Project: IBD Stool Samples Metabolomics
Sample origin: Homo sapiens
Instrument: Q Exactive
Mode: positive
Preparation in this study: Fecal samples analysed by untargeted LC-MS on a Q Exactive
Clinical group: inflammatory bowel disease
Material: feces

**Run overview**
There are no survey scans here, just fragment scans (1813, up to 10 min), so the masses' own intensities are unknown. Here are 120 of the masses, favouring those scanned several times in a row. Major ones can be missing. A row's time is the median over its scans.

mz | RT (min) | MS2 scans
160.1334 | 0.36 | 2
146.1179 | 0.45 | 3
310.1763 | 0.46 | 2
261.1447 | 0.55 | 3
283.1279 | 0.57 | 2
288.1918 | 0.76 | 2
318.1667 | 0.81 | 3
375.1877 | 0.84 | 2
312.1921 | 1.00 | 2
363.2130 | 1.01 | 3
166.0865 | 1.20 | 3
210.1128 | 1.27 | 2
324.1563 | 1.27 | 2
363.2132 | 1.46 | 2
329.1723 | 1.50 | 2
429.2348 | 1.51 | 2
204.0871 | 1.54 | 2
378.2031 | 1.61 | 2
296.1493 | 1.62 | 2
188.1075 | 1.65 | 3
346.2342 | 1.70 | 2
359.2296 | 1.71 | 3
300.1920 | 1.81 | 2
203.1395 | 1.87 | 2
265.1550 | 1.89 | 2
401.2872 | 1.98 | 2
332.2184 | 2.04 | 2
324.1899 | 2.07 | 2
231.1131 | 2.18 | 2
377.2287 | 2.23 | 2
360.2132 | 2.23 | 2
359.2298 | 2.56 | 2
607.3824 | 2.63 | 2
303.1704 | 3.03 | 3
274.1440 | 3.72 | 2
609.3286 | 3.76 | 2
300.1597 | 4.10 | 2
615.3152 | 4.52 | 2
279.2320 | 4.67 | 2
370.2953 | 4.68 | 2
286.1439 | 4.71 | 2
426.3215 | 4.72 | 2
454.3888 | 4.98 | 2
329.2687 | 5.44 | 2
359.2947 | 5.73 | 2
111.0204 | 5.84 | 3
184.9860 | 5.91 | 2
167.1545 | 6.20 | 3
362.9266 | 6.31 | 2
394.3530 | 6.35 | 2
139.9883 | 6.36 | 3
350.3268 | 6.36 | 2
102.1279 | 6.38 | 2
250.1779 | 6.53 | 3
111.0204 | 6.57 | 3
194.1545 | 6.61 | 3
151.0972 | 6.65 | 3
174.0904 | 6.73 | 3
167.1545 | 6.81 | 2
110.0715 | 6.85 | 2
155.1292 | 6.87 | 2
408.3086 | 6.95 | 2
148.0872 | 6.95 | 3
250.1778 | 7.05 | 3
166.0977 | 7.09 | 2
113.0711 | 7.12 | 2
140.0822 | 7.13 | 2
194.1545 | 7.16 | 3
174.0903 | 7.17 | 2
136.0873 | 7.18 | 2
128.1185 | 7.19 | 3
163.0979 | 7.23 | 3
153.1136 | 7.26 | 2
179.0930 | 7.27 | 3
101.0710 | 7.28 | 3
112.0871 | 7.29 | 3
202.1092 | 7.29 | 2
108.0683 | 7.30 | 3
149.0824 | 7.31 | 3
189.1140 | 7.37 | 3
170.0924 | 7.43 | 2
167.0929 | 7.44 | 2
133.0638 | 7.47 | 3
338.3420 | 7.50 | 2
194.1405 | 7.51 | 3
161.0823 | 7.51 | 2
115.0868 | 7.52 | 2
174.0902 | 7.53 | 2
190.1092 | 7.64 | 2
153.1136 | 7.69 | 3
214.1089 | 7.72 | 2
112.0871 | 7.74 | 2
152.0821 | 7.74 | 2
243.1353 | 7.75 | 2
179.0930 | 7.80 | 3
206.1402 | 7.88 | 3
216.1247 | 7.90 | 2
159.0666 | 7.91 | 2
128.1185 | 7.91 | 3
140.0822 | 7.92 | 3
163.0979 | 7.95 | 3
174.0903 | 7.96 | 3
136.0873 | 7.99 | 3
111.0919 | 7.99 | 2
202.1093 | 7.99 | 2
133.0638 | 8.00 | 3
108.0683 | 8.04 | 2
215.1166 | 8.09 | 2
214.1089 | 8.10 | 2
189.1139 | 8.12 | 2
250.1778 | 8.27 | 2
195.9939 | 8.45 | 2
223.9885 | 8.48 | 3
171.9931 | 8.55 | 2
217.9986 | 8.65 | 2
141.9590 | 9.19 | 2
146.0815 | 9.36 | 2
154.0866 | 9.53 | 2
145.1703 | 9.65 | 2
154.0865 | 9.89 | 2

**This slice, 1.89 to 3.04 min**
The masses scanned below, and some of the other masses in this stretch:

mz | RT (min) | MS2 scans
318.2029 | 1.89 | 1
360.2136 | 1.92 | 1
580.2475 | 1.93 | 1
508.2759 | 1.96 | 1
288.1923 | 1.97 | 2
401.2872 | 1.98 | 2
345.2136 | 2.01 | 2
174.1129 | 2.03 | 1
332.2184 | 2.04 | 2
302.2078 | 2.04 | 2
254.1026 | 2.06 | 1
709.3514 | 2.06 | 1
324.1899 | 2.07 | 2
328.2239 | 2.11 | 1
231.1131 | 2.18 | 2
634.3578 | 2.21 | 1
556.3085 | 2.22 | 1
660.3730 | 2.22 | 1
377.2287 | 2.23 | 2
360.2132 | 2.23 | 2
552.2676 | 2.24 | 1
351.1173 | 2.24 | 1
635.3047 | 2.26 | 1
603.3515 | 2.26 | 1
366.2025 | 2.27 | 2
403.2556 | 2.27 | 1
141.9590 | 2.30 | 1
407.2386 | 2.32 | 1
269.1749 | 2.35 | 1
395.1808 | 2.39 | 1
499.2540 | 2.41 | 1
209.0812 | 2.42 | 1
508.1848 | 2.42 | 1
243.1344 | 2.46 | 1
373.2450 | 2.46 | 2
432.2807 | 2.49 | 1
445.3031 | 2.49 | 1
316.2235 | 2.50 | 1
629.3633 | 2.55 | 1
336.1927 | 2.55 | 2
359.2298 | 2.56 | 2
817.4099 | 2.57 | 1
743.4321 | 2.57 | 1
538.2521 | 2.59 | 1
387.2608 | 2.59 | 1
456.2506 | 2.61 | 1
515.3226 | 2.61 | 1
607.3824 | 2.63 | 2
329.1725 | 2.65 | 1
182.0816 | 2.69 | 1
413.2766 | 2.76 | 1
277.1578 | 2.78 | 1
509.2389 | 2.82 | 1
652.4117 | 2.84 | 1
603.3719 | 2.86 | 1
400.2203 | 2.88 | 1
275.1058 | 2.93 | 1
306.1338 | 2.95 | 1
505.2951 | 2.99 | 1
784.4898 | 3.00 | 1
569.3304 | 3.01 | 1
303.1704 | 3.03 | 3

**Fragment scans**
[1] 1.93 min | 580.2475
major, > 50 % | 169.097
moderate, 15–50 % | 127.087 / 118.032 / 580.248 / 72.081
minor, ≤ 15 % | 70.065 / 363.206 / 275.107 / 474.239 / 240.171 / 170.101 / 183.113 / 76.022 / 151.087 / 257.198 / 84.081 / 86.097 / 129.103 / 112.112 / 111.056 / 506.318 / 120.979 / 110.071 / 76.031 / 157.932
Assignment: Low-mass fragments fit 169.097 C8H13N2O2+, 127.087 C6H11N2O+, 72.081 C4H10N+, 70.065 C4H8N+. Candidate ion formulas, none certain: C31H38N3O6S+ 0.10. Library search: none.

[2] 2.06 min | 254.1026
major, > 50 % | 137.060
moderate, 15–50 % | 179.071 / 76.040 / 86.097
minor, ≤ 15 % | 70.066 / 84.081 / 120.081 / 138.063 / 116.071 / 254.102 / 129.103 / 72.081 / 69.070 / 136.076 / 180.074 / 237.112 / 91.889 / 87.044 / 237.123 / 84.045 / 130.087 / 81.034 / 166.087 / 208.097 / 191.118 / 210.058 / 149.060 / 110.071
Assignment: Best ion formula, uncertain: C12H16NO5+. The call may need more than this one scan.
Peak assignments: 69.070 C5H9+ | 70.066 C4H8N+ | 72.081 C4H10N+ | 76.040 C2H6NO2+ | 84.081 C5H10N+ | 86.097 C5H12N+ | 116.071 C5H10NO2+ | 120.081 C8H10N+ | 136.076 C8H10NO+ | 137.060 C8H9O2+ | 179.071 C10H11O3+ (loss of C2H5NO2) | 254.102 C12H16NO5+ (precursor)

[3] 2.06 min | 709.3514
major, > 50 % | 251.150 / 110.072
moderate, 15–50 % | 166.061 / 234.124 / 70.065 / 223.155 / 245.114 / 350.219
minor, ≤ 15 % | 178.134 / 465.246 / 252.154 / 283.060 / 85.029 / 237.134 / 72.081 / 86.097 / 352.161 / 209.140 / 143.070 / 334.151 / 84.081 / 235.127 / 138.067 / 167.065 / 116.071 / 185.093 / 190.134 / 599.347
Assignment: Best ion formula, uncertain: C31H49N8O11+.
Peak assignments: 70.065 C4H8N+ | 72.081 C4H10N+ | 84.081 C5H10N+ | 85.029 C4H5O2+ | 86.097 C5H12N+ | 110.072 C5H8N3+ | 138.067 C6H8N3O+ | 143.070 C7H11O3+ | 166.061 C7H8N3O2+ | 178.134 C10H16N3+ | 209.140 C10H17N4O+ | 234.124 C12H16N3O2+ | 245.114 C10H17N2O5+ | 283.060 C16H11O5+
Possible structures for C31H48N8O11 [M+H]+ (probability): CC(C)CC(NC(=O)C(Cc1cnc[nH]1)NC(=O)C(N)C(C)C)C(=O)NC(CCC(=O)O)C(=O)NC(CC(=O)O)C(=O)N1CCCC1C(=O)O (in silico): 0.11 | none of these: 0.89

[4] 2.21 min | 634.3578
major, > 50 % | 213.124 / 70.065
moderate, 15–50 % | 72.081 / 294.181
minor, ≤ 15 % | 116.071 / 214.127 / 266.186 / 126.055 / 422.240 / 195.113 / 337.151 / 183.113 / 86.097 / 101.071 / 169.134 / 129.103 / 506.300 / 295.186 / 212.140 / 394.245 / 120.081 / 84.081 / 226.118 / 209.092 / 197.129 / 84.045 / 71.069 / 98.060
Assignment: Low-mass fragments fit 169.134 C9H17N2O+, 129.103 C6H13N2O+, 126.055 C6H8NO2+, 116.071 C5H10NO2+, 101.071 C4H9N2O+, 86.097 C5H12N+, 72.081 C4H10N+, 70.065 C4H8N+. Often a marker: 70.065 (proline immonium); isomers are possible. No formula scored well. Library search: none.

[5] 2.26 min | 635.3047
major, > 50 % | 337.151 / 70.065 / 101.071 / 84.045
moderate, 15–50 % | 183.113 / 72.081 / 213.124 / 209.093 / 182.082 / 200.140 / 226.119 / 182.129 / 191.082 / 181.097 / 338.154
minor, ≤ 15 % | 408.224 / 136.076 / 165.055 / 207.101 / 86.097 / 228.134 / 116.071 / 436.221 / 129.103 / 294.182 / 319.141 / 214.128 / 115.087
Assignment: [M+H]+ of C29H42N6O10; a weak lead is CC(C)C(NC(=O)C(CCC(N)=O)NC(=O)C1CCCN1C(=O)C(N)CCC(=O)O)C(=O)NC(Cc1ccc(O)cc1)C(=O)O or something close to it.
Peak assignments: 70.065 C4H8N+ | 72.081 C4H10N+ | 84.045 C4H6NO+ | 86.097 C5H12N+ | 101.071 C4H9N2O+ | 115.087 C5H11N2O+ | 116.071 C5H10NO2+ | 129.103 C6H13N2O+ | 136.076 C8H10NO+ | 165.055 C9H9O3+ | 181.097 C9H13N2O2+ | 182.082 C9H12NO3+ | 182.129 C9H16N3O+ | 183.113 C9H15N2O2+ | 191.082 C10H11N2O2+ | 200.140 C9H18N3O2+ | 207.101 C10H13N3O2+• | 209.093 C10H13N2O3+ | 213.124 C10H17N2O3+ | 226.119 C10H16N3O3+ | 228.134 C10H18N3O3+ | 294.182 C15H24N3O3+ | 319.141 C15H19N4O4+ | 436.221 C20H30N5O6+
Possible structures for C29H42N6O10 [M+H]+ (probability): CC(C)C(NC(=O)C(CCC(N)=O)NC(=O)C1CCCN1C(=O)C(N)CCC(=O)O)C(=O)NC(Cc1ccc(O)cc1)C(=O)O: 0.16 | none of these: 0.84

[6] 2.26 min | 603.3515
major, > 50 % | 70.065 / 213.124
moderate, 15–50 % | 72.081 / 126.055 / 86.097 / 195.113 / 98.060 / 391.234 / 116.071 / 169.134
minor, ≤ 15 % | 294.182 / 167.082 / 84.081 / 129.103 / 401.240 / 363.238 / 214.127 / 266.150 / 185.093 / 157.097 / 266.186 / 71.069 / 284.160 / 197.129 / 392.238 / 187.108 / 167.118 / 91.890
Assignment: Likely CC(C)C(N)C(=O)N1CCCC1C(=O)N1CCCC1C(=O)N1CCCC1C(=O)N1CCCC1C(=O)N1CCCC1C(=O)O or a close isomer (C30H46N6O7, [M+H]+). Likely class: Polypeptides.
Peak assignments: 70.065 C4H8N+ | 72.081 C4H10N+ | 84.081 C5H10N+ | 86.097 C5H12N+ | 98.060 C5H8NO+ | 116.071 C5H10NO2+ | 126.055 C6H8NO2+ | 129.103 C6H13N2O+ | 157.097 C7H13N2O2+ | 167.082 C8H11N2O2+ | 167.118 C9H15N2O+ | 169.134 C9H17N2O+ | 185.093 C8H13N2O3+ | 187.108 C8H15N2O3+ | 195.113 C10H15N2O2+ | 197.129 C10H17N2O2+ | 213.124 C10H17N2O3+ | 266.150 C13H20N3O3+ | 266.186 C14H24N3O2+ | 284.160 C13H22N3O4+ | 294.182 C15H24N3O3+ | 363.238 C18H35O7+ | 391.234 C20H31N4O4+ | 401.240 C18H33N4O6+

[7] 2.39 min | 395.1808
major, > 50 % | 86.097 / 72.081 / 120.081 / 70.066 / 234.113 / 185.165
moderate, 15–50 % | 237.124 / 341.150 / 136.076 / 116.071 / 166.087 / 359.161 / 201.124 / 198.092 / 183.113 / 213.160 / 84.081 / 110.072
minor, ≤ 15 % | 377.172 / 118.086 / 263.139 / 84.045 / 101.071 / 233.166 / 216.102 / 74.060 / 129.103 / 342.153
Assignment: Likely formula C19H26N2O7 ([M+H]+, ion C19H27N2O7+).
Peak assignments: 70.066 C4H8N+ | 72.081 C4H10N+ | 74.060 C3H8NO+ | 84.045 C4H6NO+ | 84.081 C5H10N+ | 86.097 C5H12N+ | 101.071 C4H9N2O+ | 116.071 C5H10NO2+ | 118.086 C5H12NO2+ | 120.081 C8H10N+ | 129.103 C6H13N2O+ | 136.076 C8H10NO+ | 166.087 C9H12NO2+ | 183.113 C9H15N2O2+ | 185.165 C10H21N2O+ | 198.092 C13H12NO+ | 201.124 C9H17N2O3+ | 213.160 C11H21N2O2+ | 216.102 C13H14NO2+ | 233.166 C14H21N2O+ | 234.113 C13H16NO3+ | 237.124 C12H17N2O3+ | 263.139 C14H19N2O3+ | 341.150 C19H21N2O4+ (loss of 3 H2O) | 359.161 C19H23N2O5+ (loss of 2 H2O) | 377.172 C19H25N2O6+ (loss of H2O)

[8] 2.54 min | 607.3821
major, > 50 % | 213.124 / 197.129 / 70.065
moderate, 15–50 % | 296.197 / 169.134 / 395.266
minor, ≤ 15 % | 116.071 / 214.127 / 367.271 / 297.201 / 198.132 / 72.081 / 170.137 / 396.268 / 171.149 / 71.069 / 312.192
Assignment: [M+H]+ of C30H50N6O7; a weak lead is CC(C)C(NC(=O)C1CCCN1)C(=O)NC(C(=O)NC(C(=O)N1CCCC1C(=O)N1CCCC1C(=O)O)C(C)C)C(C)C or something close to it. Likely class: Polypeptides.
Peak assignments: 70.065 C4H8N+ | 72.081 C4H10N+ | 116.071 C5H10NO2+ | 169.134 C9H17N2O+ | 197.129 C10H17N2O2+ | 213.124 C10H17N2O3+ | 296.197 C15H26N3O3+ | 395.266 C20H35N4O4+

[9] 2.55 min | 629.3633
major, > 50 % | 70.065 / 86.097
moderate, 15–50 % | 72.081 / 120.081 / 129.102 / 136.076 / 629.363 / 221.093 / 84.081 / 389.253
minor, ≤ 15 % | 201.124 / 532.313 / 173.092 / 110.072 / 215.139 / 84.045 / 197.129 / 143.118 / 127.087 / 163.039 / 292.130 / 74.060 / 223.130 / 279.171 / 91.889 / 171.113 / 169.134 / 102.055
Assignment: Comes out with scan 8, and together they fit one molecule, C30H50N6O7, as [M+H]+ there and [M+Na]+ here. [M+Na]+ of C30H50N6O7; a weak lead is CC(C)C(NC(=O)C1CCCN1)C(=O)NC(C(=O)NC(C(=O)N1CCCC1C(=O)N1CCCC1C(=O)O)C(C)C)C(C)C or something close to it. This ion alone may not settle the call.
Peak assignments: 70.065 C4H8N+ | 72.081 C4H10N+ | 74.060 C3H8NO+ | 84.045 C4H6NO+ | 84.081 C5H10N+ | 86.097 C5H12N+ | 102.055 C4H8NO2+ | 110.072 C5H8N3+ | 120.081 C8H10N+ | 127.087 C6H11N2O+ | 129.102 C6H13N2O+ | 136.076 C8H10NO+ | 143.118 C7H15N2O+ | 163.039 C9H7O3+ | 169.134 C9H17N2O+ | 171.113 C8H15N2O2+ | 173.092 C7H13N2O3+ | 197.129 C10H17N2O2+ | 201.124 C9H17N2O3+ | 215.139 C10H19N2O3+ | 221.093 C11H13N2O3+ | 223.130 C8H19N2O5+ | 279.171 C15H23N2O3+ | 292.130 C14H18N3O4+ | 629.363 C30H50N6NaO7+ (precursor)

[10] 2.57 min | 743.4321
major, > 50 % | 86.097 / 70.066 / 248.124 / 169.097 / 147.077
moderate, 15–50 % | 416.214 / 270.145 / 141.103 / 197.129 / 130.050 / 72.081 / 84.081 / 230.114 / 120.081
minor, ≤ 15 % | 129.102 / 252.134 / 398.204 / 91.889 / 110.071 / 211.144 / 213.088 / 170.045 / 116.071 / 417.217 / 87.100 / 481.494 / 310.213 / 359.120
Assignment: Low-mass fragments fit 170.045 C7H8NO4+, 169.097 C8H13N2O2+, 147.077 C5H11N2O3+, 141.103 C7H13N2O+, 130.050 C5H8NO3+, 129.102 C6H13N2O+, 120.081 C8H10N+, 116.071 C5H10NO2+, 110.071 C5H8N3+, 86.097 C5H12N+, 84.081 C5H10N+, 72.081 C4H10N+, 70.066 C4H8N+. Often a marker: 120.081 (phenylalanine immonium), 86.097 (leucine or isoleucine immonium), 84.081 (lysine or pipecolate immonium); isomers are possible. No formula scored well. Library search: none.

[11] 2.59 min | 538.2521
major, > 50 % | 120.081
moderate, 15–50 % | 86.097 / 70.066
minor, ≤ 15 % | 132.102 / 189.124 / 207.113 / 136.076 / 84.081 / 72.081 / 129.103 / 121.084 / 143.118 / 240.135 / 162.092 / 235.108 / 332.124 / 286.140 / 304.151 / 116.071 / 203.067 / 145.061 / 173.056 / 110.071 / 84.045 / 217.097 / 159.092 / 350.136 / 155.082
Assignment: Likely formula C24H35N5O9 ([M+H]+, ion C24H36N5O9+). Likely class: Polypeptides.
Peak assignments: 70.066 C4H8N+ | 72.081 C4H10N+ | 84.081 C5H10N+ | 86.097 C5H12N+ | 116.071 C5H10NO2+ | 120.081 C8H10N+ | 129.103 C6H13N2O+ | 132.102 C6H14NO2+ | 136.076 C8H10NO+ | 143.118 C7H15N2O+ | 145.061 C5H9N2O3+ | 162.092 C10H12NO+ | 173.056 C6H9N2O4+ | 189.124 C8H17N2O3+ | 203.067 C7H11N2O5+ | 207.113 C11H15N2O2+ | 235.108 C12H15N2O3+ | 240.135 C11H18N3O3+ | 286.140 C12H20N3O5+ | 304.151 C12H22N3O6+ | 332.124 C16H18N3O5+
Possible structures for C24H35N5O9 [M+H]+ (probability): CC(C)CC(NC(=O)C(CC(=O)O)NC(=O)CNC(=O)C(Cc1ccccc1)NC(=O)C(N)CO)C(=O)O (in silico): 0.10 | CCC(C)C(NC(=O)C(CC(=O)O)NC(=O)CNC(=O)C(Cc1ccccc1)NC(=O)C(N)CO)C(=O)O (in silico): 0.03 | none of these: 0.87

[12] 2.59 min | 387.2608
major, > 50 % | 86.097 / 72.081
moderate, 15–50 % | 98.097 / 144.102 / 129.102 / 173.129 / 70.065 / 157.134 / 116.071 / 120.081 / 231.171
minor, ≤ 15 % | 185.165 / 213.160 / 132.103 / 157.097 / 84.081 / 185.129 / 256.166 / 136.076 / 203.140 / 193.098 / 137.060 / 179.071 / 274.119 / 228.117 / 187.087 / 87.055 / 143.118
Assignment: Best ion formula, uncertain: C18H35N4O5+.
Peak assignments: 70.065 C4H8N+ | 72.081 C4H10N+ | 84.081 C5H10N+ | 86.097 C5H12N+ | 87.055 C3H7N2O+ | 98.097 C6H12N+ | 116.071 C5H10NO2+ | 120.081 C8H10N+ | 129.102 C6H13N2O+ | 132.103 C6H14NO2+ | 136.076 C8H10NO+ | 137.060 C8H9O2+ | 143.118 C7H15N2O+ | 144.102 C7H14NO2+ | 157.097 C7H13N2O2+ | 157.134 C8H17N2O+ | 173.129 C8H17N2O2+ | 179.071 C10H11O3+ | 185.129 C9H17N2O2+ | 185.165 C10H21N2O+ | 187.087 C11H11N2O+ | 193.098 C10H13N2O2+ | 203.140 C9H19N2O3+ | 213.160 C11H21N2O2+ | 231.171 C11H23N2O3+ | 256.166 C12H22N3O3+

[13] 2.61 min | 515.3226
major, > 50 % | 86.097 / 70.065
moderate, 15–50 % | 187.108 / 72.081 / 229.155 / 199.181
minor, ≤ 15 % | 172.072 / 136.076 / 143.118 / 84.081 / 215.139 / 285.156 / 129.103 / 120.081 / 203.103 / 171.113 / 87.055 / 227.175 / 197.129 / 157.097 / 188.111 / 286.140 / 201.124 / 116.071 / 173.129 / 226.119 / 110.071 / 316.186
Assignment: Low-mass fragments fit 173.129 C8H17N2O2+, 172.072 C6H10N3O3+, 171.113 C8H15N2O2+, 157.097 C7H13N2O2+, 143.118 C7H15N2O+, 136.076 C8H10NO+, 129.103 C6H13N2O+, 120.081 C8H10N+, 116.071 C5H10NO2+, 110.071 C5H8N3+, 87.055 C3H7N2O+, 86.097 C5H12N+, 84.081 C5H10N+, 72.081 C4H10N+, 70.065 C4H8N+. Often a marker: 86.097 (leucine or isoleucine immonium), 70.065 (proline immonium); isomers are possible. Candidate ion formulas, none certain: C28H43N4O5+ 0.13. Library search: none.

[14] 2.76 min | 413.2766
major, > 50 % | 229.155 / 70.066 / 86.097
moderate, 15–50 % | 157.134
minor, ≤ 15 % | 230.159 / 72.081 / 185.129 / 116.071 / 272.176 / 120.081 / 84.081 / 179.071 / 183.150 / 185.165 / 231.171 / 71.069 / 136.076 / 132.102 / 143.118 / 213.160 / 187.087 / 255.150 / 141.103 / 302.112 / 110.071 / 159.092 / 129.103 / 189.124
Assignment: Likely formula C20H36N4O5 ([M+H]+, ion C20H37N4O5+). Likely class: Polypeptides.
Peak assignments: 70.066 C4H8N+ | 72.081 C4H10N+ | 86.097 C5H12N+ | 116.071 C5H10NO2+ | 120.081 C8H10N+ | 157.134 C8H17N2O+ | 185.129 C9H17N2O2+ | 229.155 C11H21N2O3+

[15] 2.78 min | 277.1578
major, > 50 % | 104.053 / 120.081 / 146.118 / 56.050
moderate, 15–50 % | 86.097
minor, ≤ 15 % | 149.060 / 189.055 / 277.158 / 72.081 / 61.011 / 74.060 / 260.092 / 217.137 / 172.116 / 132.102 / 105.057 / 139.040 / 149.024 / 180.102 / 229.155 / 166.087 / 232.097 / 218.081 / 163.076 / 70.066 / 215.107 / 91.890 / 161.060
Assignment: Likely formula C12H24N2O3S ([M+H]+, ion C12H25N2O3S+).
Peak assignments: 56.050 C3H6N+ | 61.011 C2H5S+ | 70.066 C4H8N+ | 72.081 C4H10N+ | 74.060 C3H8NO+ | 86.097 C5H12N+ | 104.053 C4H10NS+ | 120.081 C8H10N+ | 132.102 C6H14NO2+ | 139.040 C7H7O3+ | 146.118 C7H16NO2+ | 149.060 C9H9O2+ | 166.087 C9H12NO2+ | 172.116 C9H18NS+ | 180.102 C10H14NO2+ | 217.137 C10H21N2OS+ (loss of C2H4O2) | 229.155 C11H21N2O3+ (loss of CH4S) | 277.158 C12H25N2O3S+ (precursor)
Possible structures for C12H24N2O3S [M+H]+ (probability): COC(=O)C(CC(C)C)NC(=O)C(N)CCSC (in silico): 0.18 | none of these: 0.82

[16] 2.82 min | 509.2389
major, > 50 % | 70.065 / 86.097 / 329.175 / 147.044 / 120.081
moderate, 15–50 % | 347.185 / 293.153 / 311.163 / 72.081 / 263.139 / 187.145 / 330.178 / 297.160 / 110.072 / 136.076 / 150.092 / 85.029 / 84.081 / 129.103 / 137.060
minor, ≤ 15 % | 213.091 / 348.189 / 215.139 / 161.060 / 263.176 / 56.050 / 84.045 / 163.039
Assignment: Precursor loses C6H12O6 to 329.175. Low-mass fragments fit 150.092 C9H12NO+, 137.060 C8H9O2+, 136.076 C8H10NO+, 129.103 C6H13N2O+, 120.081 C8H10N+, 110.072 C5H8N3+, 86.097 C5H12N+, 85.029 C4H5O2+, 84.081 C5H10N+, 84.045 C4H6NO+, 72.081 C4H10N+, 70.065 C4H8N+, 56.050 C3H6N+. Often a marker: 136.076 (tyrosine immonium), 120.081 (phenylalanine immonium), 110.072 (histidine immonium); isomers are possible. No formula scored well. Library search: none.

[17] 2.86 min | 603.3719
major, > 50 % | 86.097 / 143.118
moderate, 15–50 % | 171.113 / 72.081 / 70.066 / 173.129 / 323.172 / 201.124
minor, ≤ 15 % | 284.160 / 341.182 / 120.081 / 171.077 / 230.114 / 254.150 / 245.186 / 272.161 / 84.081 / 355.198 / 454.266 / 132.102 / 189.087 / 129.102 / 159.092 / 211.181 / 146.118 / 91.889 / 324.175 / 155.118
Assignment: Likely formula C27H50N6O9 ([M+H]+, ion C27H51N6O9+). Likely class: Carboxylic acids and derivatives.
Peak assignments: 70.066 C4H8N+ | 72.081 C4H10N+ | 84.081 C5H10N+ | 86.097 C5H12N+ | 120.081 C8H10N+ | 129.102 C6H13N2O+ | 132.102 C6H14NO2+ | 143.118 C7H15N2O+ | 146.118 C7H16NO2+ | 155.118 C8H15N2O+ | 159.092 C10H11N2+ | 171.077 C7H11N2O3+ | 171.113 C8H15N2O2+ | 173.129 C8H17N2O2+ | 189.087 C7H13N2O4+ | 201.124 C9H17N2O3+ | 211.181 C12H23N2O+ | 230.114 C9H16N3O4+ | 245.186 C12H25N2O3+ | 254.150 C12H20N3O3+ | 272.161 C12H22N3O4+ | 284.160 C13H22N3O4+ | 323.172 C15H23N4O4+ | 454.266 C21H36N5O6+

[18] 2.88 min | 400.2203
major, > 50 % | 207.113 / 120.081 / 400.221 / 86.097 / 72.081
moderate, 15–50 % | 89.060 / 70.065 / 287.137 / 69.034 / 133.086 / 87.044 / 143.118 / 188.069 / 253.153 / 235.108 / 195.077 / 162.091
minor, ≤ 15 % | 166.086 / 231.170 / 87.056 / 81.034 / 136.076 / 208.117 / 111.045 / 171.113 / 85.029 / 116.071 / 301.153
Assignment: Likely formula C20H31N3O4 ([M+Na]+, ion C20H31N3NaO4+).
Peak assignments: 69.034 C4H5O+ | 70.065 C4H8N+ | 72.081 C4H10N+ | 81.034 C5H5O+ | 85.029 C4H5O2+ | 86.097 C5H12N+ | 87.044 C4H7O2+ | 87.056 C3H7N2O+ | 111.045 C6H7O2+ | 116.071 C5H10NO2+ | 120.081 C8H10N+ | 136.076 C8H10NO+ | 143.118 C7H15N2O+ | 162.091 C10H12NO+ | 166.086 C9H12NO2+ | 171.113 C8H15N2O2+ | 188.069 C9H11NNaO2+ | 195.077 C9H11N2O3+ | 207.113 C11H15N2O2+ | 231.170 C11H23N2O3+ | 235.108 C12H15N2O3+ | 253.153 C11H22N2NaO3+ | 287.137 C14H20N2NaO3+ | 301.153 C15H22N2NaO3+ (loss of C5H9NO) | 400.221 C20H31N3NaO4+ (precursor)

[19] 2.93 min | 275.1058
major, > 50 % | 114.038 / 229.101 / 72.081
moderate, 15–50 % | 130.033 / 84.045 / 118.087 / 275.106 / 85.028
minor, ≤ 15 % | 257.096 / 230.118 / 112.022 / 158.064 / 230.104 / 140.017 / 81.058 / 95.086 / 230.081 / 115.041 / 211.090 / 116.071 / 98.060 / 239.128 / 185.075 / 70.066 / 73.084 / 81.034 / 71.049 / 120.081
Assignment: Likely formula C11H18N2O4S ([M+H]+, ion C11H19N2O4S+). Likely class: Carboxylic acids and derivatives.
Peak assignments: 70.066 C4H8N+ | 71.049 C4H7O+ | 72.081 C4H10N+ | 81.034 C5H5O+ | 84.045 C4H6NO+ | 85.028 C4H5O2+ | 95.086 C7H11+ | 98.060 C5H8NO+ | 112.022 C5H6NS+ | 114.038 C5H8NS+ | 116.071 C5H10NO2+ | 118.087 C5H12NO2+ | 120.081 C8H10N+ | 130.033 C5H8NOS+ | 140.017 C6H6NOS+ | 158.064 C7H12NOS+ | 185.075 C8H13N2OS+ (loss of C3H6O3) | 211.090 C10H15N2OS+ (loss of CH2O2 + H2O) | 229.101 C10H17N2O2S+ (loss of CH2O2) | 257.096 C11H17N2O3S+ (loss of H2O) | 275.106 C11H19N2O4S+ (precursor)

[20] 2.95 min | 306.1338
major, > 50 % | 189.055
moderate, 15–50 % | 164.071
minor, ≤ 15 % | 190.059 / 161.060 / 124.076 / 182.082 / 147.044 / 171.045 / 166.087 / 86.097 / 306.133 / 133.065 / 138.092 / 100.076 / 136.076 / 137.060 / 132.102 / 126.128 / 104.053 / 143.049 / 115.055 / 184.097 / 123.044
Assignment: Likely formula C16H19NO5 ([M+H]+, ion C16H20NO5+).
Peak assignments: 86.097 C5H12N+ | 124.076 C7H10NO+ | 147.044 C9H7O2+ | 161.060 C10H9O2+ | 164.071 C9H10NO2+ | 166.087 C9H12NO2+ | 171.045 C11H7O2+ | 182.082 C9H12NO3+ | 189.055 C11H9O3+ | 306.133 C16H20NO5+ (precursor)
Possible structures for C16H19NO5 [M+H]+ (probability): CC(C)C(NC(=O)C=CC=Cc1ccc(O)c(O)c1)C(=O)O (in silico): 0.15 | CC(C)C(NC(=O)C=CC=Cc1cc(O)cc(O)c1)C(=O)O (in silico): 0.06 | none of these: 0.79

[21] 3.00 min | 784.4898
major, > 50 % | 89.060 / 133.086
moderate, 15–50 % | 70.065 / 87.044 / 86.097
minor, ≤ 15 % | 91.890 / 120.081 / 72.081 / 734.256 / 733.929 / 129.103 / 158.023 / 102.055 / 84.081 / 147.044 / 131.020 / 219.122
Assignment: Best ion formula, uncertain: C34H74NO18+. Likely class: Organooxygen compounds.
Peak assignments: 87.044 C4H7O2+ | 89.060 C4H9O2+ | 133.086 C6H13O3+ | 147.044 C9H7O2+ | 219.122 C10H19O5+

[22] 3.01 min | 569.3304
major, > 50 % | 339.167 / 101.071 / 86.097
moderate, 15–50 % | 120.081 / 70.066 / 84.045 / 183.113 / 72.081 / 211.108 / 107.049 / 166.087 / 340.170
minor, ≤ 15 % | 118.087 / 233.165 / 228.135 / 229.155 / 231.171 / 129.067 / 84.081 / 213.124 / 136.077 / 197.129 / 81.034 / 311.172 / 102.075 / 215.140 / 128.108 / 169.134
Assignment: Likely formula C26H44N6O8 ([M+H]+, ion C26H45N6O8+). Likely class: Polypeptides.
Peak assignments: 70.066 C4H8N+ | 72.081 C4H10N+ | 81.034 C5H5O+ | 84.045 C4H6NO+ | 84.081 C5H10N+ | 86.097 C5H12N+ | 101.071 C4H9N2O+ | 107.049 C7H7O+ | 118.087 C5H12NO2+ | 120.081 C8H10N+ | 128.108 C7H14NO+ | 129.067 C5H9N2O2+ | 136.077 C8H10NO+ | 166.087 C9H12NO2+ | 169.134 C9H17N2O+ | 183.113 C9H15N2O2+ | 197.129 C10H17N2O2+ | 211.108 C10H15N2O3+ | 213.124 C10H17N2O3+ | 215.140 C10H19N2O3+ | 228.135 C10H18N3O3+ | 229.155 C11H21N2O3+ | 231.171 C11H23N2O3+ | 233.165 C14H21N2O+ | 311.172 C14H23N4O4+ | 339.167 C15H23N4O5+
Possible structures for C26H44N6O8 [M+H]+ (probability): CCC(C)C(NC(=O)C(CCC(N)=O)NC(=O)C(NC(=O)C1CCC(=O)N1)C(C)C)C(=O)NC(C(=O)O)C(C)C (in silico): 0.06 | CC(C)CC(NC(=O)C(CCC(N)=O)NC(=O)C(NC(=O)C1CCC(=O)N1)C(C)C)C(=O)NC(C(=O)O)C(C)C (in silico): 0.05 | none of these: 0.89

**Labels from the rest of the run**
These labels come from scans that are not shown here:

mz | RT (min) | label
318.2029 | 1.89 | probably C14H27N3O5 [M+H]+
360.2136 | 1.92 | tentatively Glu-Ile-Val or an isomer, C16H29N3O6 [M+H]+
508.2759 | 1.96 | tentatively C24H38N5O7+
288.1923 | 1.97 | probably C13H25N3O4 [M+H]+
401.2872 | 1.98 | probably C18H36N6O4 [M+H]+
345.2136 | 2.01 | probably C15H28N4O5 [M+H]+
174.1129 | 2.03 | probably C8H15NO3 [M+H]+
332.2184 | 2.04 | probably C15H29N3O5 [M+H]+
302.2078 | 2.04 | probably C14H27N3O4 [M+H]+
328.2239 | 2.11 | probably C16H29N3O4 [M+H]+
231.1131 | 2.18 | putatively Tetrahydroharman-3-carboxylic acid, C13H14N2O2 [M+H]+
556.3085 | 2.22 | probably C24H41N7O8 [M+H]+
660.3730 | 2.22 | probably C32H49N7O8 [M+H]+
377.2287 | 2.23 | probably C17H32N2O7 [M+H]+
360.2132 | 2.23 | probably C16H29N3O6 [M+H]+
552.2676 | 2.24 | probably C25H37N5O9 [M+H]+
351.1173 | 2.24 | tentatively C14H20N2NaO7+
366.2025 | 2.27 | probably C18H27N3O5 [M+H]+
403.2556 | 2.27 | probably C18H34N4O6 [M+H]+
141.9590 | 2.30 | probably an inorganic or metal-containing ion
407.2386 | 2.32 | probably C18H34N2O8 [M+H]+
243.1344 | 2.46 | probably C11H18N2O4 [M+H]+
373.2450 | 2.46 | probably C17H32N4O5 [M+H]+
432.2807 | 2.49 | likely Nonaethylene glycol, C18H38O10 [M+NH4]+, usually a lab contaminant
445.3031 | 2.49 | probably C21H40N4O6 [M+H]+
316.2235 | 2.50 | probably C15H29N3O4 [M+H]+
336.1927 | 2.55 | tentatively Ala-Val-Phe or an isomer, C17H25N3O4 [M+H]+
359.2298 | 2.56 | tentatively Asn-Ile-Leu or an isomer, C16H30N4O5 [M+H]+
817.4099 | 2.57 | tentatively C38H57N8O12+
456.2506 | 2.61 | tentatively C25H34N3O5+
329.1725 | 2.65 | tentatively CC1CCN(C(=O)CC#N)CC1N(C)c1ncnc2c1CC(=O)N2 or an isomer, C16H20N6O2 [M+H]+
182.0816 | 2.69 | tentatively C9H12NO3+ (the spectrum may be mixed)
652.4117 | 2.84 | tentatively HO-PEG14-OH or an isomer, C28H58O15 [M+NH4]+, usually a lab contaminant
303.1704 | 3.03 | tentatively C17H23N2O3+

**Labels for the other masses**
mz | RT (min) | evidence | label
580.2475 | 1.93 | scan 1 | unknown
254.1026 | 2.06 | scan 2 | tentatively C12H16NO5+
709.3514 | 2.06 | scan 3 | tentatively C31H49N8O11+
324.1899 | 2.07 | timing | probably [M+Na]+ of the molecule that gives 302.2078 (C14H27N3O4)
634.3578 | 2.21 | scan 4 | unknown
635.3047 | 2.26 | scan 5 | tentatively CC(C)C(NC(=O)C(CCC(N)=O)NC(=O)C1CCCN1C(=O)C(N)CCC(=O)O)C(=O)NC(Cc1ccc(O)cc1)C(=O)O or an isomer, C29H42N6O10 [M+H]+
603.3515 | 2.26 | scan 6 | likely CC(C)C(N)C(=O)N1CCCC1C(=O)N1CCCC1C(=O)N1CCCC1C(=O)N1CCCC1C(=O)N1CCCC1C(=O)O or an isomer, C30H46N6O7 [M+H]+
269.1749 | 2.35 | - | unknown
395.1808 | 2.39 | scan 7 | probably C19H26N2O7 [M+H]+
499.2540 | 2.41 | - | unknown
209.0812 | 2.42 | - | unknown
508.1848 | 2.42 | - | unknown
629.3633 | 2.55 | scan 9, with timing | probably [M+Na]+ of the molecule that gives 607.3824 (C30H50N6O7)
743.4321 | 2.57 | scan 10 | unknown
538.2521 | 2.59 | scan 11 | probably C24H35N5O9 [M+H]+
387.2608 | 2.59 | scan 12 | tentatively C18H35N4O5+
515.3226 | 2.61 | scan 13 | unknown
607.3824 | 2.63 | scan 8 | tentatively CC(C)C(NC(=O)C1CCCN1)C(=O)NC(C(=O)NC(C(=O)N1CCCC1C(=O)N1CCCC1C(=O)O)C(C)C)C(C)C or an isomer, C30H50N6O7 [M+H]+
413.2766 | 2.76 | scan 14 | probably C20H36N4O5 [M+H]+
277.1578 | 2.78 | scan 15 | probably C12H24N2O3S [M+H]+
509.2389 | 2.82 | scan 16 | unknown
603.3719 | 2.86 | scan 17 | probably C27H50N6O9 [M+H]+
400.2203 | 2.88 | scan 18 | probably C20H31N3O4 [M+Na]+
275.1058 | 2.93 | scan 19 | probably C11H18N2O4S [M+H]+
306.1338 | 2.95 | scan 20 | probably C16H19NO5 [M+H]+
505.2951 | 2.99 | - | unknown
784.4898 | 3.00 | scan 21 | tentatively C34H74NO18+, in a PEG-type series, so probably a contaminant
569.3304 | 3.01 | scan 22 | probably C26H44N6O8 [M+H]+

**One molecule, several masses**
- At 2.04 min, 2 masses probably come from one molecule, C14H27N3O4: 302.2078 [M+H]+ and 324.1899 [M+Na]+.
- At 2.63 min, 2 masses probably come from one molecule, tentatively CC(C)C(NC(=O)C1CCCN1)C(=O)NC(C(=O)NC(C(=O)N1CCCC1C(=O)N1CCCC1C(=O)O)C(C)C)C(C)C or an isomer (C30H50N6O7): 607.3824 [M+H]+ and 629.3633 [M+Na]+.